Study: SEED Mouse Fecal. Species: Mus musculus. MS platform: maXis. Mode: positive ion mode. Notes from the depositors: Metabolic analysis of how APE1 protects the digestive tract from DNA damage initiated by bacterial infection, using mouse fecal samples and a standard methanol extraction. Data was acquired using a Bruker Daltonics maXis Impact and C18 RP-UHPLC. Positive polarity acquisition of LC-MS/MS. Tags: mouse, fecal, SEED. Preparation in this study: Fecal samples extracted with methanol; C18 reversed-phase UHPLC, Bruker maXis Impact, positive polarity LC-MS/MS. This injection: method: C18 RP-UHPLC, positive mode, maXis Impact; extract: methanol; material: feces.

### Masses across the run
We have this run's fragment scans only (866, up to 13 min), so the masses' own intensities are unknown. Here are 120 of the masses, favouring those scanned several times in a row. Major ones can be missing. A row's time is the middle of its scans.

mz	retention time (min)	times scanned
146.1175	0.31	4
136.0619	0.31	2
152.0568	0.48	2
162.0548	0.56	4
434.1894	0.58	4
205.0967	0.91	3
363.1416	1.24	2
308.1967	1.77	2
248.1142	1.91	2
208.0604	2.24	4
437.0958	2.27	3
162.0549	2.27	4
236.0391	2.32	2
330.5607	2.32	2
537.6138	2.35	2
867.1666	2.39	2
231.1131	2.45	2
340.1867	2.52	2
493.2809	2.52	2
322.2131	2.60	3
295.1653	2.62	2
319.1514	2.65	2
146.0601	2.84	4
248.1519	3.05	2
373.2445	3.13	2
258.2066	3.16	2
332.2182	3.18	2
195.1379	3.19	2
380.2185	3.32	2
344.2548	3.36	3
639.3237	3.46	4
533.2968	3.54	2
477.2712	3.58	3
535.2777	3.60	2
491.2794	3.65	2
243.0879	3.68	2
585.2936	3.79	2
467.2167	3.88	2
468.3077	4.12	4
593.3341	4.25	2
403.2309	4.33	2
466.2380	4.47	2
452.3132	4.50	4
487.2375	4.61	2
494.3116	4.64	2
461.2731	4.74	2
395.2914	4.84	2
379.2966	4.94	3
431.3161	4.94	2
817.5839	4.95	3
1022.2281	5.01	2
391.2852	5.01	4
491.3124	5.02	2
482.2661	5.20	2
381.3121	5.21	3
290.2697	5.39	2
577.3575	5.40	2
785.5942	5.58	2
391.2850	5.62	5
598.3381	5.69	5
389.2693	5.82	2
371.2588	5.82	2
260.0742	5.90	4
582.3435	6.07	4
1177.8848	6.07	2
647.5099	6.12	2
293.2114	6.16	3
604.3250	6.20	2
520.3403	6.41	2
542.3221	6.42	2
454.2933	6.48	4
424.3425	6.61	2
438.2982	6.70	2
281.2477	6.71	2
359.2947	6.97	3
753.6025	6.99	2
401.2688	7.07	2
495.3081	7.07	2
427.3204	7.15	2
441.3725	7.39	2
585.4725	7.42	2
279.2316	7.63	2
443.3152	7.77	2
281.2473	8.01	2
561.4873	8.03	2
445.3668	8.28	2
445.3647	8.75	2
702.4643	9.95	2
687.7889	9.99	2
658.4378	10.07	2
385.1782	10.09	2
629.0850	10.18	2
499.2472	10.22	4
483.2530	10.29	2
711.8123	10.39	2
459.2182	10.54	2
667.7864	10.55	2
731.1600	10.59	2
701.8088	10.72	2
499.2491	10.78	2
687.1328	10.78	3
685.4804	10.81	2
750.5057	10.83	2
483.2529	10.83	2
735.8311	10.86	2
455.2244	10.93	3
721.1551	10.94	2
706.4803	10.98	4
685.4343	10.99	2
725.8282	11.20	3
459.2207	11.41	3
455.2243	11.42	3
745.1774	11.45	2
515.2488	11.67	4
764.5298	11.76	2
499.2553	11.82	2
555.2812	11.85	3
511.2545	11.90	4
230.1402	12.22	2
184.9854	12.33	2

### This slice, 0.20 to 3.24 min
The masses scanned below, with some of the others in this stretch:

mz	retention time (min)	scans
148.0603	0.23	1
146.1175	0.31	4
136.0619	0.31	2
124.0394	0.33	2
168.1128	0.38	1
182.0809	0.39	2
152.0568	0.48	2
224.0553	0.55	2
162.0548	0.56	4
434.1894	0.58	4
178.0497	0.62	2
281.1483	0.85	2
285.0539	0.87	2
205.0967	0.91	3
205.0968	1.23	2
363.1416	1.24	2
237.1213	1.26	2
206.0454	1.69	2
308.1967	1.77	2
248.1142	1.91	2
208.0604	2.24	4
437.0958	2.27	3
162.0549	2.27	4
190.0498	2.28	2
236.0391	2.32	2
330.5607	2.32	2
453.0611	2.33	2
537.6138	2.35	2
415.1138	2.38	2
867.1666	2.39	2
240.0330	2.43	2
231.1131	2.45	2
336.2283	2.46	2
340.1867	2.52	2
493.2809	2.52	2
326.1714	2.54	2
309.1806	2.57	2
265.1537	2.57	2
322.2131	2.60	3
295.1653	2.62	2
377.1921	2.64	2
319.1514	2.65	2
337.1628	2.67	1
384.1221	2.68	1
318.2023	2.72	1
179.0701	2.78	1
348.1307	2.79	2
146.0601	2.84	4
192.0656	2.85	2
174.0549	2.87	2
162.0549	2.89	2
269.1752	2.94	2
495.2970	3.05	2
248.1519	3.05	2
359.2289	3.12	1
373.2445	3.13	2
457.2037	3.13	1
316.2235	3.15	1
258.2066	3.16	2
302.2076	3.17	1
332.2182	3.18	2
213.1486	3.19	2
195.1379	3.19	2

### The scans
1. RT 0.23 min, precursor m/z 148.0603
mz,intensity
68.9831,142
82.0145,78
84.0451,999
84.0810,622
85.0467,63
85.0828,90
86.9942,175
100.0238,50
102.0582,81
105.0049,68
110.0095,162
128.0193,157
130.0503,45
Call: Ion C5H10NO4+, likely [M+H]+ of C5H9NO4; structure open. This scan alone may not settle the call. Estimated probability 0.80.
Assigned peaks:
84.0451 C4H6NO+ (loss of CH2O2 + H2O)
130.0503 C5H8NO3+ (loss of H2O)
Ranked candidates for C5H9NO4 [M+H]+:
glutamic acid, NC(CCC(=O)O)C(=O)O: 0.30
4-Hydroxyglutamate semialdehyde, NC(CC(O)C=O)C(=O)O: 0.07
not listed: 0.63

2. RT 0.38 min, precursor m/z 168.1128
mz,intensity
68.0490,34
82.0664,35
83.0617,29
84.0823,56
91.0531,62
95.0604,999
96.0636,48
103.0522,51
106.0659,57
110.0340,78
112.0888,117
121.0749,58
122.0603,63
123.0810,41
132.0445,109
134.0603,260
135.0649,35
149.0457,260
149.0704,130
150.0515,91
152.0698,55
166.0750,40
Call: Ion C8H14N3O+, likely [M+H]+ of C8H13N3O; structure open. Estimated probability 0.90.
Assigned peaks:
95.0604 C5H7N2+ (loss of C3H7NO)
106.0659 C7H8N+ (loss of CH6N2O)
122.0603 C7H8NO+ (loss of CH6N2)

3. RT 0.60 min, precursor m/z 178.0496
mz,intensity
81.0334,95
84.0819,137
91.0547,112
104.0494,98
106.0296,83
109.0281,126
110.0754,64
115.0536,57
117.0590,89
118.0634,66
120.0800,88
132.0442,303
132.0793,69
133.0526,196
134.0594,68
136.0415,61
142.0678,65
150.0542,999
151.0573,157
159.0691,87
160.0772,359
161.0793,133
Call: Ion C9H8NO3+, likely [M+H]+ of C9H7NO3; structure open. This scan alone may not settle the call. Estimated probability 0.80.
Assigned peaks:
81.0334 C5H5O+ (loss of C4H3NO2)
91.0547 C7H7+ (loss of C2HNO3)
104.0494 C7H6N+ (loss of C2H2O3)
106.0296 C6H4NO+ (loss of C3H4O2)
109.0281 C6H5O2+ (loss of C3H3NO)
132.0442 C8H6NO+ (loss of CH2O2)
133.0526 C8H7NO+•
134.0594 C8H8NO+ (loss of CO2)
150.0542 C8H8NO2+ (loss of CO)

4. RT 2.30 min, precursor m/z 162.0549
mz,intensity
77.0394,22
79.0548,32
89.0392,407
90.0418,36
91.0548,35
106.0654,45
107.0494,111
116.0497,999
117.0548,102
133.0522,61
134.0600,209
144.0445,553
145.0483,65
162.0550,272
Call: The ion is C9H8NO2+. Estimated probability 1.00. Likely class: Quinolines and derivatives.
Assigned peaks:
89.0392 C7H5+ (loss of C2H3NO2)
106.0654 C7H8N+ (loss of C2O2)
107.0494 C7H7O+ (loss of C2HNO)
116.0497 C8H6N+ (loss of CH2O2)
134.0600 C8H8NO+ (loss of CO)
144.0445 C9H6NO+ (loss of H2O)
162.0550 precursor

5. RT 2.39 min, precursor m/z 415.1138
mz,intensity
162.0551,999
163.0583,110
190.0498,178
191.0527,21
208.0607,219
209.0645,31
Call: The ion is C20H19N2O8+. Estimated probability 0.98.
Assigned peaks:
162.0551 C9H8NO2+
190.0498 C10H8NO3+
208.0607 C10H10NO4+
Ranked candidates for C10H9NO4 [2M+H]+:
2-(6-hydroxy-2-oxo-1,3-dihydroindol-3-yl)acetic acid, O=C(O)CC1C(=O)Nc2cc(O)ccc21: 0.29
2-(5-hydroxy-2-oxo-1,3-dihydroindol-3-yl)acetic acid, O=C(O)CC1C(=O)Nc2ccc(O)cc21 (in silico): 0.07
2-(7-hydroxy-2-oxo-1,3-dihydroindol-3-yl)acetic acid, O=C(O)CC1C(=O)Nc2c(O)cccc21: 0.03
8-hydroxy-2-oxo-3,4-dihydro-1H-quinoline-4-carboxylic acid, O=C1CC(C(=O)O)c2cccc(O)c2N1: 0.03
not listed: 0.58

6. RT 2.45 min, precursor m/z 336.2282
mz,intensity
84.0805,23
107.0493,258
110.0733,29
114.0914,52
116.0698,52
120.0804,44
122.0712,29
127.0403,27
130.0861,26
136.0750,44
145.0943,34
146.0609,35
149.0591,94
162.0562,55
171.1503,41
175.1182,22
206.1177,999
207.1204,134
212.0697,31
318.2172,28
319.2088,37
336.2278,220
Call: Ion C18H30N3O3+, likely [M+H]+ of C18H29N3O3; structure open. Estimated probability 0.94.
Assigned peaks:
107.0493 C7H7O+
114.0914 C6H12NO+
116.0698 C5H10NO2+
120.0804 C8H10N+
136.0750 C8H10NO+
149.0591 C9H9O2+ (loss of C9H21N3O)
171.1503 C9H19N2O+ (loss of C9H11NO2)
206.1177 C12H16NO2+ (loss of C6H14N2O)
336.2278 precursor
Ranked candidates for C18H29N3O3 [M+H]+:
CC(=O)NCCCCNCCCNC(=O)CCc1ccc(O)cc1 (in silico): 0.22
not listed: 0.78

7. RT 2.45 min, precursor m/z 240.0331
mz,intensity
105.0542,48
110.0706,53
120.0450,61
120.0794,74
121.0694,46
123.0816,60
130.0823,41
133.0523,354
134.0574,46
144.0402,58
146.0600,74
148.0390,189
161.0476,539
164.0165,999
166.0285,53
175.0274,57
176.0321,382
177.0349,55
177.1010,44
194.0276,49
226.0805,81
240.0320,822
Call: Ion C10H10NO4S+, likely [M+H]+ of C10H9NO4S; structure open. Estimated probability 0.96.
Assigned peaks:
120.0450 C7H6NO+ (loss of C3H4O3S)
133.0523 C8H7NO+•
146.0600 C9H8NO+ (loss of CH2O3S)
148.0390 C8H6NO2+ (loss of C2H4O2S)
161.0476 C9H7NO2+•
164.0165 C8H6NOS+ (loss of C2H4O3)
194.0276 C9H8NO2S+ (loss of CH2O2)
240.0320 precursor
Ranked candidates for C10H9NO4S [M+H]+:
4-hydroxy-3-methylsulfonyl-1H-quinolin-2-one, CS(=O)(=O)c1c(O)c2ccccc2[nH]c1=O: 0.46
not listed: 0.54

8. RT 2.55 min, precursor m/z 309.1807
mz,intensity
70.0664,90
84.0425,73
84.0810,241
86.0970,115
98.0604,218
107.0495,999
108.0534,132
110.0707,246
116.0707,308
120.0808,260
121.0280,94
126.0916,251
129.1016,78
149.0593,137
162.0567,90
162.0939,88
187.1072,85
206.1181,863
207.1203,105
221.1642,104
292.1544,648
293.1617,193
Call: The ion is C16H25N2O4+. Estimated probability 0.91.
Assigned peaks:
84.0810 C5H10N+
86.0970 C5H12N+
98.0604 C5H8NO+
107.0495 C7H7O+
116.0707 C5H10NO2+ (loss of C11H15NO2)
120.0808 C8H10N+ (loss of C8H15NO4)
121.0280 C7H5O2+ (loss of C9H20N2O2)
126.0916 C7H12NO+ (loss of C9H13NO3)
129.1016 C6H13N2O+ (loss of C10H12O3)
149.0593 C9H9O2+ (loss of C7H16N2O2)
187.1072 C8H15N2O3+ (loss of C8H10O)
206.1181 C12H16NO2+ (loss of C4H9NO2)
221.1642 C13H21N2O+ (loss of C3H4O3)
292.1544 C16H22NO4+ (loss of NH3)
293.1617 C16H23NO4+•

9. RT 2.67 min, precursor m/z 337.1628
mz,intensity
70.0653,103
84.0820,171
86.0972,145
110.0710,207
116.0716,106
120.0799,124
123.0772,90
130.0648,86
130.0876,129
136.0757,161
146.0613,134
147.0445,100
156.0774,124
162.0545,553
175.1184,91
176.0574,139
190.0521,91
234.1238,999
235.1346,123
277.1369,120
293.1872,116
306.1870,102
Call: Tentative composition C14H21N6O4+. This ion alone may not settle the call. Estimated probability 0.61.
Assigned peaks:
70.0653 C4H8N+
86.0972 C5H12N+
110.0710 C5H8N3+
116.0716 C5H10NO2+
123.0772 C3H11N2O3+
130.0648 C9H8N+
136.0757 C8H10NO+
147.0445 C9H7O2+ (loss of C5H14N6O2)
156.0774 C6H10N3O2+ (loss of C8H11N3O2)
162.0545 C9H8NO2+ (loss of C5H13N5O2)
175.1184 C6H15N4O2+ (loss of C8H6N2O2)
176.0574 C7H6N5O+ (loss of C7H15NO3)
234.1238 C12H16N3O2+ (loss of C2H5N3O2)

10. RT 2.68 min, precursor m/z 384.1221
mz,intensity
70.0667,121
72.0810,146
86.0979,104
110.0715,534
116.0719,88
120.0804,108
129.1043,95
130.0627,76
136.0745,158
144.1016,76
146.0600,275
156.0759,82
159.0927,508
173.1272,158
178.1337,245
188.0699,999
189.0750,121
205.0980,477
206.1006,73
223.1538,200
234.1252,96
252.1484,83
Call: Tentative composition C16H22N3O6S+. Estimated probability 0.54.
Assigned peaks:
72.0810 C4H10N+
110.0715 C5H8N3+
120.0804 C8H10N+
144.1016 C7H14NO2+
146.0600 C9H8NO+
159.0927 C10H11N2+
178.1337 C10H16N3+
188.0699 C11H10NO2+ (loss of C5H12N2O4S)
205.0980 C11H13N2O2+ (loss of C5H9NO4S)

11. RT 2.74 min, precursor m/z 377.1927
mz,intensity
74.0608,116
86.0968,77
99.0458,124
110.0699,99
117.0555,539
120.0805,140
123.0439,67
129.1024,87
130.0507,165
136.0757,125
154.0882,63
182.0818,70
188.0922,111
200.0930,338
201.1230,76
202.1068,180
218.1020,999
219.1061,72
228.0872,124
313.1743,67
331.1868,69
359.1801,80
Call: Ion C16H29N2O8+, likely [M+H]+ of C16H28N2O8; structure open. Estimated probability 0.93.
Assigned peaks:
74.0608 C3H8NO+
86.0968 C5H12N+
117.0555 C5H9O3+
120.0805 C8H10N+
123.0439 C7H7O2+
129.1024 C6H13N2O+
130.0507 C5H8NO3+
136.0757 C8H10NO+
182.0818 C9H12NO3+ (loss of C7H17NO5)
188.0922 C8H14NO4+ (loss of C8H15NO4)
201.1230 C9H17N2O3+ (loss of C7H12O5)
202.1068 C9H16NO4+ (loss of C7H13NO4)
218.1020 C9H16NO5+ (loss of C7H13NO3)
228.0872 C10H14NO5+ (loss of C6H15NO3)
331.1868 C15H27N2O6+ (loss of CH2O2)
359.1801 C16H27N2O7+ (loss of H2O)

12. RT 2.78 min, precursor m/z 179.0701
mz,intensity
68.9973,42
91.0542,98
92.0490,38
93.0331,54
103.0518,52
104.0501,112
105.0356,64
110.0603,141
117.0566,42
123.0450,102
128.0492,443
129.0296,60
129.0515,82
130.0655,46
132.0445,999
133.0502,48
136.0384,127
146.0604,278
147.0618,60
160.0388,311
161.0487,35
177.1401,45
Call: The ion is C10H11O3+. This scan alone may not settle the call. Some main peaks are unassigned, so the spectrum may be mixed.

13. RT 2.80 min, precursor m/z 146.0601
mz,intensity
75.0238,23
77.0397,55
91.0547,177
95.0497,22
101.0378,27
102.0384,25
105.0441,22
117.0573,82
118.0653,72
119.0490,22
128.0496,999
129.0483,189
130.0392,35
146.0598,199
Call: The ion is C9H8NO+. Estimated probability 1.00. Likely class: Isoquinolines and derivatives. May be an in-source fragment.
Assigned peaks:
91.0547 C7H7+ (loss of C2HNO)
118.0653 C8H8N+ (loss of CO)
128.0496 C9H6N+ (loss of H2O)
146.0598 precursor

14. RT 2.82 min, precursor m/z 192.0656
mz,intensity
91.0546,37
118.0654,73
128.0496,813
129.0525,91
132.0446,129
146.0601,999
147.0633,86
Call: Level 2: (2-oxo-2,3-dihydro-1H-indol-3-yl)acetic acid | C10H9NO3 | [M+H]+ | O=C(O)CC1C(=O)Nc2ccccc21 Alternative with the same formula: 2-oxo-1,2,3,4-tetrahydroquinoline-4-carboxylic acid (O=C1CC(C(=O)O)c2ccccc2N1).
Assigned peaks:
91.0546 C7H7+ (loss of C3H3NO3)
118.0654 C8H8N+ (loss of C2H2O3)
128.0496 C9H6N+ (loss of CH2O2 + H2O)
132.0446 C8H6NO+ (loss of C2H4O2)
146.0601 C9H8NO+ (loss of CH2O2)

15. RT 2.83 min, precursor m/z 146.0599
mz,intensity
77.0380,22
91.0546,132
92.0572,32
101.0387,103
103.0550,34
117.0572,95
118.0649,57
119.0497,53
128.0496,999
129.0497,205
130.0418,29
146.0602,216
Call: The ion is C9H8NO+. May be an in-source fragment. Estimated probability 1.00.
Assigned peaks:
91.0546 C7H7+ (loss of C2HNO)
101.0387 C8H5+ (loss of CH3NO)
118.0649 C8H8N+ (loss of CO)
119.0497 C8H7O+ (loss of HCN)
128.0496 C9H6N+ (loss of H2O)
146.0602 precursor

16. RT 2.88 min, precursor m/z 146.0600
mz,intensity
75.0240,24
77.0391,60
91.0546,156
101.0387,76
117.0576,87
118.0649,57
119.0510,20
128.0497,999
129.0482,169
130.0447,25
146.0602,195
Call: The ion is C9H8NO+. May be an in-source fragment. Estimated probability 1.00.
Assigned peaks:
77.0391 C6H5+ (loss of C3H3NO)
91.0546 C7H7+ (loss of C2HNO)
101.0387 C8H5+ (loss of CH3NO)
118.0649 C8H8N+ (loss of CO)
128.0497 C9H6N+ (loss of H2O)
146.0602 precursor

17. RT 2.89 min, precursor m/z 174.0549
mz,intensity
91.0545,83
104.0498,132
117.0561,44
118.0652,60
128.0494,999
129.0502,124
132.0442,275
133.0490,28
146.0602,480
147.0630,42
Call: Appears at about the same time as scan 14, and the two masses fit one molecule, C10H9NO3, as [M+H]+ there and [M+H-H2O]+ here. The ion is then C10H8NO2+.
Assigned peaks:
91.0545 C7H7+ (loss of C3HNO2)
104.0498 C7H6N+ (loss of C3H2O2)
118.0652 C8H8N+ (loss of C2O2)
128.0494 C9H6N+ (loss of CH2O2)
132.0442 C8H6NO+ (loss of C2H2O)
146.0602 C9H8NO+ (loss of CO)

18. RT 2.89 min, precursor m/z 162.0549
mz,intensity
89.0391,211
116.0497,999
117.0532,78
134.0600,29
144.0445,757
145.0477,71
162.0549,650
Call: Ion C9H8NO2+, likely [M+H]+ of C9H7NO2; structure open. Estimated probability 0.98.
Assigned peaks:
89.0391 C7H5+ (loss of C2H3NO2)
116.0497 C8H6N+ (loss of CH2O2)
144.0445 C9H6NO+ (loss of H2O)
162.0549 precursor
Ranked candidates for C9H7NO2 [M+H]+:
2,4-Quinolinediol, Oc1cc(O)c2ccccc2n1: 0.11
2,8-Quinolinediol, O=c1ccc2cccc(O)c2[nH]1: 0.06
quinoline-2,6-diol, Oc1ccc2nc(O)ccc2c1: 0.04
7-hydroxy-1H-quinolin-2-one, O=c1ccc2ccc(O)cc2[nH]1: 0.04
not listed: 0.75

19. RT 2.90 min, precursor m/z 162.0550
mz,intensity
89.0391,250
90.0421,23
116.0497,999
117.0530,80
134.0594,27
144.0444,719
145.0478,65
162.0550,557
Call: Ion C9H8NO2+, likely [M+H]+ of C9H7NO2; structure open. Estimated probability 0.99.
Assigned peaks:
89.0391 C7H5+ (loss of C2H3NO2)
116.0497 C8H6N+ (loss of CH2O2)
144.0444 C9H6NO+ (loss of H2O)
162.0550 precursor

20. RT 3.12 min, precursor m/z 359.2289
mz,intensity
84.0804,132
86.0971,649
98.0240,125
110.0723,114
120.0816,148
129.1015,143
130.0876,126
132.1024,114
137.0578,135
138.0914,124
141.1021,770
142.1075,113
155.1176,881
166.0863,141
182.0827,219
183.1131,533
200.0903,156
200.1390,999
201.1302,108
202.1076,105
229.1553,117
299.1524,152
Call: Tentatively Asn-Ile-Leu, CCC(C)C(NC(=O)C(N)CC(N)=O)C(=O)NC(CC(C)C)C(=O)O or a related isomer (C16H30N4O5, [M+H]+). Estimated probability 0.52. Likely class: Polypeptides.
Assigned peaks:
84.0804 C5H10N+
86.0971 C5H12N+
98.0240 C4H4NO2+
110.0723 C5H8N3+
120.0816 C8H10N+
129.1015 C6H13N2O+
132.1024 C6H14NO2+
137.0578 C6H7N3O+•
138.0914 C8H12NO+
141.1021 C7H13N2O+
155.1176 C8H15N2O+
166.0863 C9H12NO2+ (loss of C7H19N3O3)
183.1131 C9H15N2O2+ (loss of C7H16N2O3)
200.0903 C7H12N4O3+•
200.1390 C9H18N3O2+ (loss of C7H13NO3)
202.1076 C9H16NO4+ (loss of C7H15N3O)
229.1553 C11H21N2O3+ (loss of C5H10N2O2)

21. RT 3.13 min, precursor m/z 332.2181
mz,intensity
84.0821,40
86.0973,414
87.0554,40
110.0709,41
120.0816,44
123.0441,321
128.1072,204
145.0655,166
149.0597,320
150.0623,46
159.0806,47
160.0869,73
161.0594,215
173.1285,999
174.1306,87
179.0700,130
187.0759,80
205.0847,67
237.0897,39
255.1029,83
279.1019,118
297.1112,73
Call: Tentatively Ser-Ile-Ile, CCC(C)C(NC(=O)C(NC(=O)C(N)CO)C(C)CC)C(=O)O or a related isomer (C15H29N3O5, [M+H]+). Estimated probability 0.51. Likely class: Carboxylic acids and derivatives.
Assigned peaks:
86.0973 C5H12N+
110.0709 C5H8N3+
120.0816 C8H10N+
123.0441 C7H7O2+
128.1072 C7H14NO+
145.0655 C10H9O+
149.0597 C9H9O2+
159.0806 C11H11O+
160.0869 C9H10N3+
161.0594 C10H9O2+
173.1285 C8H17N2O2+ (loss of C7H13NO3)
179.0700 C10H11O3+
Ranked candidates for C15H29N3O5 [M+H]+:
Ser-Ile-Ile, CCC(C)C(NC(=O)C(NC(=O)C(N)CO)C(C)CC)C(=O)O: 0.08
Ser-Leu-Leu, CC(C)CC(NC(=O)C(CC(C)C)NC(=O)C(N)CO)C(=O)O: 0.04
Ser-Ile-Leu, CCC(C)C(NC(=O)C(N)CO)C(=O)NC(CC(C)C)C(=O)O: 0.03
not listed: 0.85

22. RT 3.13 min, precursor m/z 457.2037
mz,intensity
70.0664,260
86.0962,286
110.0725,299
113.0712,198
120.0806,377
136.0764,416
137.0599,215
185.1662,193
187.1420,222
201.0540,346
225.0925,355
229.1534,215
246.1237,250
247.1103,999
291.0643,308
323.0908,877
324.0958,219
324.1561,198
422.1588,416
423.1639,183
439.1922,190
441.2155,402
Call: Mass differences fit H2O to 439.1922. Low-mass fragments fit 136.0764 C8H10NO+, 120.0806 C8H10N+, 113.0712 C5H9N2O+, 86.0962 C5H12N+. Possible markers: 136.0764 (tyrosine immonium), 120.0806 (phenylalanine immonium), 86.0962 (leucine or isoleucine immonium).

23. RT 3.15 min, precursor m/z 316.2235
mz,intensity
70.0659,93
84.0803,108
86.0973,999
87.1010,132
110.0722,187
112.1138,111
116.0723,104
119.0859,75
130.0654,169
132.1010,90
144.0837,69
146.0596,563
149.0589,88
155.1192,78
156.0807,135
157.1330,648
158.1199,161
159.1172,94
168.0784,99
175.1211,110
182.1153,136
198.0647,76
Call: Tentative composition C15H30N3O4+. This scan alone may not settle the call. Estimated probability 0.81.
Assigned peaks:
70.0659 C4H8N+
84.0803 C5H10N+
86.0973 C5H12N+
110.0722 C5H8N3+
119.0859 C9H11+
130.0654 C9H8N+
146.0596 C9H8NO+
156.0807 C11H10N+
157.1330 C8H17N2O+ (loss of C7H13NO3)
159.1172 C12H15+

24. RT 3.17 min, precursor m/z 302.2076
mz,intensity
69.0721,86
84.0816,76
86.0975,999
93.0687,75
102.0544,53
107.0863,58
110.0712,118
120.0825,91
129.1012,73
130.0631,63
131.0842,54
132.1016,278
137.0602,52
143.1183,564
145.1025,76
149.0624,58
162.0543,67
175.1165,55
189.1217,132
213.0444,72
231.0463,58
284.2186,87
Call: Ion C14H28N3O4+, likely [M+H]+ of C14H27N3O4; structure open. This scan alone may not settle the call. Estimated probability 0.92.
Assigned peaks:
84.0816 C5H10N+
86.0975 C5H12N+
102.0544 C4H8NO2+
107.0863 C8H11+ (loss of C6H17N3O4)
110.0712 C5H8N3+ (loss of C9H20O4)
132.1016 C6H14NO2+ (loss of C8H14N2O2)
137.0602 C8H9O2+
143.1183 C7H15N2O+ (loss of C7H13NO3)
162.0543 C9H8NO2+

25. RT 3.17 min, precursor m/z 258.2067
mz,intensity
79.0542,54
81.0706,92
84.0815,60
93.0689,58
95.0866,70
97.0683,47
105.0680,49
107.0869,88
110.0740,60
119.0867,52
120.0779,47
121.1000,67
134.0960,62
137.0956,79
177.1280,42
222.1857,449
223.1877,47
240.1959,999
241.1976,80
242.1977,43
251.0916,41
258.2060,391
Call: The ion is C14H28NO3+. Estimated probability 0.98.
Assigned peaks:
79.0542 C6H7+
81.0706 C6H9+ (loss of C8H19NO3)
84.0815 C5H10N+ (loss of C9H18O3)
134.0960 C9H12N+
137.0956 C9H13O+
177.1280 C12H17O+
222.1857 C14H24NO+ (loss of 2 H2O)
240.1959 C14H26NO2+ (loss of H2O)
258.2060 precursor

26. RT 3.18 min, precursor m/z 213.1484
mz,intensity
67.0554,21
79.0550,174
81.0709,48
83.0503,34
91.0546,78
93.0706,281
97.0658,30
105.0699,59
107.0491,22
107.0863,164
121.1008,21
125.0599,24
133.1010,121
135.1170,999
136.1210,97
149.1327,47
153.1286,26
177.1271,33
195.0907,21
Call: The ion is C12H21O3+. Estimated probability 1.00.
Assigned peaks:
79.0550 C6H7+ (loss of C6H14O3)
81.0709 C6H9+ (loss of C6H12O3)
91.0546 C7H7+
93.0706 C7H9+ (loss of C5H12O3)
105.0699 C8H9+
107.0863 C8H11+ (loss of C4H10O3)
133.1010 C10H13+
135.1170 C10H15+ (loss of C2H6O3)
149.1327 C11H17+ (loss of CH2O2 + H2O)
Ranked candidates for C12H20O3 [M+H]+:
Dihydrojasmonic Acid, CCCCCC1C(=O)CCC1CC(=O)O: 0.19
not listed: 0.81

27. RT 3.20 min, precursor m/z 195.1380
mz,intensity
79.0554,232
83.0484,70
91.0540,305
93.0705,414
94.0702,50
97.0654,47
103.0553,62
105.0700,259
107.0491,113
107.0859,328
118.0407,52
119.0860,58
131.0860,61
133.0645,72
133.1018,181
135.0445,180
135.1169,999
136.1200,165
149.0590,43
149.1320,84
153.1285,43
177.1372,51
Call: The ion is C12H19O2+. Estimated probability 1.00.
Assigned peaks:
83.0484 C5H7O+ (loss of C7H12O)
91.0540 C7H7+ (loss of C5H12O2)
93.0705 C7H9+ (loss of C5H10O2)
97.0654 C6H9O+ (loss of C6H10O)
103.0553 C8H7+
105.0700 C8H9+ (loss of C4H10O2)
107.0491 C7H7O+ (loss of C5H12O)
107.0859 C8H11+ (loss of C4H8O2)
119.0860 C9H11+ (loss of C3H8O2)
131.0860 C10H11+
133.0645 C9H9O+
133.1018 C10H13+ (loss of C2H6O2)
135.1169 C10H15+ (loss of C2H4O2)
149.1320 C11H17+ (loss of CH2O2)
153.1285 C10H17O+ (loss of C2H2O)
Ranked candidates for C12H20O3 [M+H-H2O]+:
CC(=O)OC1CC(C(C)(C)O)CC=C1C: 0.19
(2-hydroxy-2-methyl-5-prop-1-en-2-ylcyclohexyl) acetate, C=C(C)C1CCC(C)(O)C(OC(C)=O)C1: 0.13
not listed: 0.68

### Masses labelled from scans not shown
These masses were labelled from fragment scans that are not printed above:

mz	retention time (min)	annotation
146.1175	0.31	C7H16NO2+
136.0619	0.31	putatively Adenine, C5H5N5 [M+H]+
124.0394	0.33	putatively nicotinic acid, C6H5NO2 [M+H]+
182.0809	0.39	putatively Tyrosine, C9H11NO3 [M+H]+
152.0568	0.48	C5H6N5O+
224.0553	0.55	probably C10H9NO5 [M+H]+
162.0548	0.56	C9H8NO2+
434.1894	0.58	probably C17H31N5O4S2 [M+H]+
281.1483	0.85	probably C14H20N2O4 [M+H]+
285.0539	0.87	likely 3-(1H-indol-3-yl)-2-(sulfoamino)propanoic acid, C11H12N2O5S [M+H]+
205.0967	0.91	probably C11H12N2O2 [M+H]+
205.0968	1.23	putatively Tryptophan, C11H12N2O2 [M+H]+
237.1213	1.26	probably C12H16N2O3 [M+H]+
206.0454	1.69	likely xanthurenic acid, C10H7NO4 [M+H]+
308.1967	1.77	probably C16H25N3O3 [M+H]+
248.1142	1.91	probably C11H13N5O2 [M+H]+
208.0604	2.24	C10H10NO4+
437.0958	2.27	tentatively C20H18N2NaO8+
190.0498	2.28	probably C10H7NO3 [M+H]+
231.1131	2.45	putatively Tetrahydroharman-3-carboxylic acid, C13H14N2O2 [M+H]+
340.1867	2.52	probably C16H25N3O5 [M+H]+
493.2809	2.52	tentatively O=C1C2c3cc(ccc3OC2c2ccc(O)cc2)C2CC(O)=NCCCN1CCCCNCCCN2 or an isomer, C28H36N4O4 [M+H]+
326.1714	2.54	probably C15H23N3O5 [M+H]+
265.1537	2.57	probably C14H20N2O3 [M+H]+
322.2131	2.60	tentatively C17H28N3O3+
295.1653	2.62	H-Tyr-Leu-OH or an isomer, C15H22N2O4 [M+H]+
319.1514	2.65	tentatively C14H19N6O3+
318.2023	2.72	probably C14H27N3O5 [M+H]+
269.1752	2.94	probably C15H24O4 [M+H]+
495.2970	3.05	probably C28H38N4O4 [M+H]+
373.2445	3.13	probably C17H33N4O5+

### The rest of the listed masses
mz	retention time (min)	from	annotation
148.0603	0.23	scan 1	probably C5H9NO4 [M+H]+
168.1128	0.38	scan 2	probably C8H13N3O [M+H]+
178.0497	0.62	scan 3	probably C9H7NO3 [M+H]+
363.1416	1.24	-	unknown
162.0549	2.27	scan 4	C9H8NO2+
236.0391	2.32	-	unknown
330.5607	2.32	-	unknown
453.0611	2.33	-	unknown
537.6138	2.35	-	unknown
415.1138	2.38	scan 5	C20H19N2O8+
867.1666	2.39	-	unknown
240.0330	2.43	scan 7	probably C10H9NO4S [M+H]+
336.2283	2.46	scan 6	probably C18H29N3O3 [M+H]+
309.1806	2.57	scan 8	C16H25N2O4+
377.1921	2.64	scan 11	probably C16H28N2O8 [M+H]+
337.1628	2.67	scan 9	tentatively C14H21N6O4+
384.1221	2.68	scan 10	tentatively C16H22N3O6S+
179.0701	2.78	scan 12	probably C10H11O3+ (the spectrum may be mixed)
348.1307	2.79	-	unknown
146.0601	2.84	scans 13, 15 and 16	C9H8NO+
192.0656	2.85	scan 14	putatively (2-oxo-2,3-dihydro-1H-indol-3-yl)acetic acid or an isomer, C10H9NO3 [M+H]+
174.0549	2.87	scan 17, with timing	probably [M+H-H2O]+ of the molecule that gives 192.0656 (putatively (2-oxo-2,3-dihydro-1H-indol-3-yl)acetic acid or an isomer)
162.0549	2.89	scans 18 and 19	probably C9H7NO2 [M+H]+
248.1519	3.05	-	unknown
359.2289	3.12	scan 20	tentatively Asn-Ile-Leu or an isomer, C16H30N4O5 [M+H]+
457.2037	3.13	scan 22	unknown
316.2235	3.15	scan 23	tentatively C15H30N3O4+
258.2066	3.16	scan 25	C14H28NO3+
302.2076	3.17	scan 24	probably C14H27N3O4 [M+H]+
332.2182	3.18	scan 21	tentatively Ser-Ile-Ile or an isomer, C15H29N3O5 [M+H]+
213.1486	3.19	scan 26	C12H21O3+
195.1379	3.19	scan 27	C12H19O2+

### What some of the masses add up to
- At 2.85 min, 2 masses probably come from one molecule, putatively (2-oxo-2,3-dihydro-1H-indol-3-yl)acetic acid or an isomer (C10H9NO3): 192.0656 [M+H]+ and 174.0549 [M+H-H2O]+.